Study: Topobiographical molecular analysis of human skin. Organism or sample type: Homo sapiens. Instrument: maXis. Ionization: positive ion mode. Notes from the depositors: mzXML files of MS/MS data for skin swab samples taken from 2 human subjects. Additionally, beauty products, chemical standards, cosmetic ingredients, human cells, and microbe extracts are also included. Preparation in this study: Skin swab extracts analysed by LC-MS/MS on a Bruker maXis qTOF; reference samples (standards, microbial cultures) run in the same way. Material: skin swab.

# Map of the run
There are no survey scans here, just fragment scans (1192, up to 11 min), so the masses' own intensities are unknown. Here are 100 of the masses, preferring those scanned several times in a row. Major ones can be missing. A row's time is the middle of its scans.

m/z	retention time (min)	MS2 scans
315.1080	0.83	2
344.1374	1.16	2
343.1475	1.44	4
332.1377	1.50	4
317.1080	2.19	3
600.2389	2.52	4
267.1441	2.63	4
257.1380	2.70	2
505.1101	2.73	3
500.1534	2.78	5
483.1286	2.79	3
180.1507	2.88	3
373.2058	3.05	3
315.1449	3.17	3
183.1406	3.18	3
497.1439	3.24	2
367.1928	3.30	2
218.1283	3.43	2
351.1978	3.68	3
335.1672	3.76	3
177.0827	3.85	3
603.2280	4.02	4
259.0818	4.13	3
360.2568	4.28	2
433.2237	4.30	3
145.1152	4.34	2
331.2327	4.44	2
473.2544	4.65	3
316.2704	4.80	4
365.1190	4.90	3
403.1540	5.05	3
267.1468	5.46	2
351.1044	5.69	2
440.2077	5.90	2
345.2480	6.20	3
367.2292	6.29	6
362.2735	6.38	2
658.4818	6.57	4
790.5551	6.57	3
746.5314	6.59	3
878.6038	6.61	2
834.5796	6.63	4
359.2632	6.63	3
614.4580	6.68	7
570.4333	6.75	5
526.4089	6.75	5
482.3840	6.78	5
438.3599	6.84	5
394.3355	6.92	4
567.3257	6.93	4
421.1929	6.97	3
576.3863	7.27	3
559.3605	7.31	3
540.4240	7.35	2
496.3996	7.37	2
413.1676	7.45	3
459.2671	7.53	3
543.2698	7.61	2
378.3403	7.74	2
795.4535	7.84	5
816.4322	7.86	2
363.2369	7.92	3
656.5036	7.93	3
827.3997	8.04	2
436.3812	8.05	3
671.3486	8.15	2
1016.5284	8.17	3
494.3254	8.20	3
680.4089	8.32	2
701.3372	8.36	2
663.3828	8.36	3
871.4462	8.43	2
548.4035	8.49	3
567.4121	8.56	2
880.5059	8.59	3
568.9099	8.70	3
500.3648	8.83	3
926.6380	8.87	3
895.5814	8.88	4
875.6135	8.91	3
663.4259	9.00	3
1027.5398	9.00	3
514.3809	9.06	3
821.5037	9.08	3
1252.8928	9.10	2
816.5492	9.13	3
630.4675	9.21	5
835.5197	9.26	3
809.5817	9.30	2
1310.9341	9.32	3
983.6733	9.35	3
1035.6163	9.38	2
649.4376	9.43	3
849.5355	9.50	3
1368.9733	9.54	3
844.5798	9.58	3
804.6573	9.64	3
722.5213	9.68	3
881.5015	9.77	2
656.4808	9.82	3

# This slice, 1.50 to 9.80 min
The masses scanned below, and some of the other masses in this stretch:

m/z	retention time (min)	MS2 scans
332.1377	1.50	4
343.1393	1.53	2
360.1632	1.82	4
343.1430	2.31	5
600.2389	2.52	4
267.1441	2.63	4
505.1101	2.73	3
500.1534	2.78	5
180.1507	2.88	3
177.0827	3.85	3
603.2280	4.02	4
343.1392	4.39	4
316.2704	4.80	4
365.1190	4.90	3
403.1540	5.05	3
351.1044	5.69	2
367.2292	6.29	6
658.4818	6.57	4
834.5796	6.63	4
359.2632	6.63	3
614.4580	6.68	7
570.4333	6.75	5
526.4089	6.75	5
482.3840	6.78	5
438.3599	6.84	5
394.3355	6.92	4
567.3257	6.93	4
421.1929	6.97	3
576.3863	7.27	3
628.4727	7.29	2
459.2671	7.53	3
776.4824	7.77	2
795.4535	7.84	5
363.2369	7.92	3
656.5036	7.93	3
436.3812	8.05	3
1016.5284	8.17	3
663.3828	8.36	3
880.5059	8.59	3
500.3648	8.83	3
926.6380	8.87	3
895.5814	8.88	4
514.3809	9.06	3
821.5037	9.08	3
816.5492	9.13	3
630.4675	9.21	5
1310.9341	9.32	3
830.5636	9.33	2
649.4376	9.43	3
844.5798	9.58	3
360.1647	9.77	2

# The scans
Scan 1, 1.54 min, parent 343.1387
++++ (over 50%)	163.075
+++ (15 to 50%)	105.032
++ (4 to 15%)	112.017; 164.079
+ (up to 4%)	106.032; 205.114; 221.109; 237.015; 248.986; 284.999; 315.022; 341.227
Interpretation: Tentative composition C16H23O8+. Another ion of the same compound would help confirm this.
Fragment ions: 105.032 C7H5O+; 163.075 C10H11O2+ loss of C6H12O6

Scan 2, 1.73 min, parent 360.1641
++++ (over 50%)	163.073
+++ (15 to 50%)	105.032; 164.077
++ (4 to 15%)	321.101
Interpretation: Likely formula C16H22O8 ([M+NH4]+, ion C16H26NO8+). A better scan would help confirm this.
Fragment ions: 105.032 C7H5O+; 163.073 C10H11O2+ loss of C6H15NO6

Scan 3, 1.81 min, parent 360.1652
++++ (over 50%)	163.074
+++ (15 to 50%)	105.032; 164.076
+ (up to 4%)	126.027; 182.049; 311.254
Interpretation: Likely formula C16H22O8 ([M+NH4]+, ion C16H26NO8+). A better scan would help confirm this.
Fragment ions: 105.032 C7H5O+; 163.074 C10H11O2+ loss of C6H15NO6

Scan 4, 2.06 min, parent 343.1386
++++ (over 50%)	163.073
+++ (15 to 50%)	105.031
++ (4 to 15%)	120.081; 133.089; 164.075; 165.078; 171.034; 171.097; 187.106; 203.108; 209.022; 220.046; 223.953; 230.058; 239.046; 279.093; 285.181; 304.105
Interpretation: Tentative composition C16H23O8+. Another ion of the same compound would help confirm this.
Fragment ions: 105.031 C7H5O+; 163.073 C10H11O2+ loss of C6H12O6; 203.108 C13H15O2+ loss of C3H8O6

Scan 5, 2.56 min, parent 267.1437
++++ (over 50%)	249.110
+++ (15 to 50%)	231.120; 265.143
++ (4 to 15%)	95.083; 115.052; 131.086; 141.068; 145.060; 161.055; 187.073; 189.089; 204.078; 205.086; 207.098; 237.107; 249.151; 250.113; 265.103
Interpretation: Tentative composition C11H23O7+. Another ion of the same compound would help confirm this. Much of the strong signal is not assigned to this ion.

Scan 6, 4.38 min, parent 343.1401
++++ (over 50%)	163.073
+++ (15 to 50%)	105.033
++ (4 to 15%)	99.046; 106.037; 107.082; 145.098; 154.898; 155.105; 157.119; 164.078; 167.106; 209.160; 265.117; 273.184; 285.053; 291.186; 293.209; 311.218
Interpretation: Tentative composition C16H23O8+. Another ion of the same compound would help confirm this.
Fragment ions: 105.033 C7H5O+; 155.105 C9H15O2+ loss of C7H8O6; 163.073 C10H11O2+ loss of C6H12O6; 167.106 C10H15O2+ loss of C6H8O6

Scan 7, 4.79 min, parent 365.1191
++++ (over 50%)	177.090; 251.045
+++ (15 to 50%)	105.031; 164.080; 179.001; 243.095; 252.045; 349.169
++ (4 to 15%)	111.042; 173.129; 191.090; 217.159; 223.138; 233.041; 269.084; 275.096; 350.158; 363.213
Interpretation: Tentative composition C16H22NaO8+. Another ion of the same compound would help confirm this.

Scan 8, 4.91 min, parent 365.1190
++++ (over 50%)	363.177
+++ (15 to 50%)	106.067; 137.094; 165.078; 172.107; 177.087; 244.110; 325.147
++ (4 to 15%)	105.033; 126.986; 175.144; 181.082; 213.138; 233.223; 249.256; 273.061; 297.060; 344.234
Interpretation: Tentative composition C16H22NaO8+. Another ion of the same compound would help confirm this.

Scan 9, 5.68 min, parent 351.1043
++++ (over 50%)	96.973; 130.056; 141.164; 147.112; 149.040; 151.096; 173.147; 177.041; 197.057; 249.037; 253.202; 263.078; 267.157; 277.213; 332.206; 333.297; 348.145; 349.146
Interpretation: Tentative composition C16H16N4NaO4+. Another ion of the same compound would help confirm this.

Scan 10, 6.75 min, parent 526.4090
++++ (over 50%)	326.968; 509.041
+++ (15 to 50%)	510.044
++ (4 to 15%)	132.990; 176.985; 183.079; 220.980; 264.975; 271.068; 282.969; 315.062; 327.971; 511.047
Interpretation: Tentative composition C30H56NO6+. Another ion of the same compound would help confirm this. Much of the strong signal is not assigned to this ion.

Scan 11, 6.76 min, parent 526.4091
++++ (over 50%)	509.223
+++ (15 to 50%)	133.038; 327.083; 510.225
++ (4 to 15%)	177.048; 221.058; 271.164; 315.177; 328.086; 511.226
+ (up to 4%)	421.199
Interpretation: Tentative composition C30H56NO6+. Another ion of the same compound would help confirm this. Much of the strong signal is not assigned to this ion.

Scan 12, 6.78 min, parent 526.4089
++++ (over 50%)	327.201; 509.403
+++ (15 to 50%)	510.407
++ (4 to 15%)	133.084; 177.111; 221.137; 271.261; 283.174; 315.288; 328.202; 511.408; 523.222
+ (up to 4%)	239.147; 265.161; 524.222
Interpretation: Tentative composition C30H56NO6+. Another ion of the same compound would help confirm this.
Fragment ions: 271.261 C17H35O2+; 315.288 C19H39O3+

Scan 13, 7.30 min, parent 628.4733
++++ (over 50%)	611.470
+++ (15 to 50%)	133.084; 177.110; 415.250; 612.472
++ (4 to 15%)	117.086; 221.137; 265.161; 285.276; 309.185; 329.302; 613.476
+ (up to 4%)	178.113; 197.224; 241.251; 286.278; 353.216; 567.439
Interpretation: [M+H]+ of C34H65N3O5S; a weak lead is Squalamine, CC(C)C(CCC(C)C1CCC2C3C(O)CC4CC(NCCCNCCCCN)CCC4(C)C3CCC12C)OS(=O)(=O)O or something close to it.
Ranked candidates for C34H65N3O5S [M+H]+: Squalamine, CC(C)C(CCC(C)C1CCC2C3C(O)CC4CC(NCCCNCCCCN)CCC4(C)C3CCC12C)OS(=O)(=O)O, p=0.37; none of these, p=0.63
Fragment ions: 265.161 C16H25OS+; 285.276 C18H37O2+; 329.302 C20H41O3+; 415.250 C22H39O5S+

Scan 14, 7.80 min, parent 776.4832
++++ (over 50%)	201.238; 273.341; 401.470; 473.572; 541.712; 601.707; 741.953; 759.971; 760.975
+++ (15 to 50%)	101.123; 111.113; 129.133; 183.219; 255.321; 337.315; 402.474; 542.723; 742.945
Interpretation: Tentative composition C39H70NO14+. A better scan would help confirm this. Much of the strong signal is not assigned to this ion.

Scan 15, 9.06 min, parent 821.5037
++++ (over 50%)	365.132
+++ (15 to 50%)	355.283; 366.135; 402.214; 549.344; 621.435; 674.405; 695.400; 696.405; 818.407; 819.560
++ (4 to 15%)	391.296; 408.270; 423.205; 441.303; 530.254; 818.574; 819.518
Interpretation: Tentative composition C43H74NaO13+. Another ion of the same compound would help confirm this.
Fragment ions: 441.303 C21H45O9+; 549.344 C31H49O8+

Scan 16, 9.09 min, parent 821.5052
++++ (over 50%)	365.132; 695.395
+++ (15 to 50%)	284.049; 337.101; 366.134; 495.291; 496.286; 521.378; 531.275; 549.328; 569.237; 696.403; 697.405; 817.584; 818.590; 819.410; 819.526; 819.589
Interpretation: Tentative composition C43H74NaO13+. Another ion of the same compound would help confirm this.

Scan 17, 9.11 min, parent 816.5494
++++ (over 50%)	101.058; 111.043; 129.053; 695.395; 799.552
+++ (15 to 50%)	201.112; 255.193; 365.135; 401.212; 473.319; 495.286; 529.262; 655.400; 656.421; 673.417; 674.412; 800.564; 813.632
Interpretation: Tentative composition C43H78NO13+. A better scan would help confirm this.
Fragment ions: 101.058 C5H9O2+; 111.043 C6H7O2+; 129.053 C6H9O3+; 201.112 C10H17O4+; 255.193 C15H27O3+; 529.262 C26H41O11+; 655.400 C35H59O11+ loss of C8H19NO2; 656.421 C31H62NO13+ loss of C12H16; 673.417 C35H61O12+ loss of C8H17NO; 674.412 C34H60NO12+ loss of C9H18O

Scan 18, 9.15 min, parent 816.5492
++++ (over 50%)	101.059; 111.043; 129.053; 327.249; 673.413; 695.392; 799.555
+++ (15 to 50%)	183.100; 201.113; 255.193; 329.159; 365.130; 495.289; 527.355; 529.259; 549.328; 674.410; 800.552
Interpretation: Tentative composition C43H78NO13+.
Fragment ions: 101.059 C5H9O2+; 111.043 C6H7O2+; 129.053 C6H9O3+; 183.100 C10H15O3+; 201.113 C10H17O4+; 255.193 C15H27O3+; 327.249 C19H35O4+; 329.159 C16H25O7+; 495.289 C27H43O8+; 527.355 C29H51O8+; 529.259 C26H41O11+; 549.328 C27H49O11+; 673.413 C35H61O12+ loss of C8H17NO; 674.410 C34H60NO12+ loss of C9H18O

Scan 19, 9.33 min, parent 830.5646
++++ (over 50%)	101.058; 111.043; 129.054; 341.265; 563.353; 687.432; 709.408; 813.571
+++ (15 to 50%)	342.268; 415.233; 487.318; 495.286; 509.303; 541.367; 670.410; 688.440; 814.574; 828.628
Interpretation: Tentative composition C44H80NO13+.
Fragment ions: 101.058 C5H9O2+; 111.043 C6H7O2+; 129.054 C6H9O3+; 341.265 C20H37O4+; 415.233 C21H35O8+; 487.318 C26H47O8+; 509.303 C28H45O8+; 541.367 C30H53O8+; 670.410 C35H60NO11+ loss of C9H20O2; 687.432 C36H63O12+ loss of C8H17NO

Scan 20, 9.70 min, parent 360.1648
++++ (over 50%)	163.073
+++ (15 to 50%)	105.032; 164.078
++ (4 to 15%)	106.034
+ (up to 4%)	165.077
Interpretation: Likely formula C16H22O8 ([M+NH4]+, ion C16H26NO8+). A better scan would help confirm this.
Fragment ions: 105.032 C7H5O+; 163.073 C10H11O2+ loss of C6H15NO6

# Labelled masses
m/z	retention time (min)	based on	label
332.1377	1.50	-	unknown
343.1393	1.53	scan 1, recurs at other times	tentatively C16H23O8+ (perhaps background, or a peak's tail)
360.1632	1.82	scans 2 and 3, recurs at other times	probably C16H22O8 [M+NH4]+ (perhaps background, or a peak's tail)
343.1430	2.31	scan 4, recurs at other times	tentatively C16H23O8+ (perhaps background, or a peak's tail)
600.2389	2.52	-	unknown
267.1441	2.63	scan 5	tentatively C11H23O7+ (the spectrum may be mixed)
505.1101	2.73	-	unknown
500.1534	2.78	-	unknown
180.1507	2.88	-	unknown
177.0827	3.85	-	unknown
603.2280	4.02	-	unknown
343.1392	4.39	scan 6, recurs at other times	tentatively C16H23O8+ (perhaps background, or a peak's tail)
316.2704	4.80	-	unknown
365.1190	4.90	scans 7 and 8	tentatively C16H22NaO8+
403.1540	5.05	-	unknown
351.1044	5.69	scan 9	tentatively C16H16N4NaO4+
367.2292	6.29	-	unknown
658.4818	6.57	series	probably a PEG-type polymer or detergent, one of a series with steps of C2H4O
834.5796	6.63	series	probably a PEG-type polymer or detergent, one of a series with steps of C2H4O
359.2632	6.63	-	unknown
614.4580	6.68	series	probably a PEG-type polymer or detergent, one of a series with steps of C2H4O
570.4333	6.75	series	probably a PEG-type polymer or detergent, one of a series with steps of C2H4O
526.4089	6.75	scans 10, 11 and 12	tentatively C30H56NO6+ (the spectrum may be mixed), in a PEG-type series, so probably a contaminant
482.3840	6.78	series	probably a PEG-type polymer or detergent, one of a series with steps of C2H4O
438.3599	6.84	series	probably a PEG-type polymer or detergent, one of a series with steps of C2H4O
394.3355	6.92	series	probably a PEG-type polymer or detergent, one of a series with steps of C2H4O
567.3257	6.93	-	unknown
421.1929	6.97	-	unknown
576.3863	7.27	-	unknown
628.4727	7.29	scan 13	tentatively Squalamine or an isomer, C34H65N3O5S [M+H]+
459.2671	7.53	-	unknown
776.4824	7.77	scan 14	tentatively C39H70NO14+ (the spectrum may be mixed)
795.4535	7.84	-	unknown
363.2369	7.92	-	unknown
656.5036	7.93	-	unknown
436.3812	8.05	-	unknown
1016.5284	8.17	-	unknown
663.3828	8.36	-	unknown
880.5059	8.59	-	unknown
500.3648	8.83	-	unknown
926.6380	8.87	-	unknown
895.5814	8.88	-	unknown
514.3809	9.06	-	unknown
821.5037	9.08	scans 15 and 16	tentatively C43H74NaO13+
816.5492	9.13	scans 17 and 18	tentatively C43H78NO13+
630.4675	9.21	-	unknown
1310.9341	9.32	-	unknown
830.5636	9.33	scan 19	tentatively C44H80NO13+
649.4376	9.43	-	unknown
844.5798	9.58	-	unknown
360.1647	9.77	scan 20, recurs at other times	probably C16H22O8 [M+NH4]+ (perhaps background, or a peak's tail)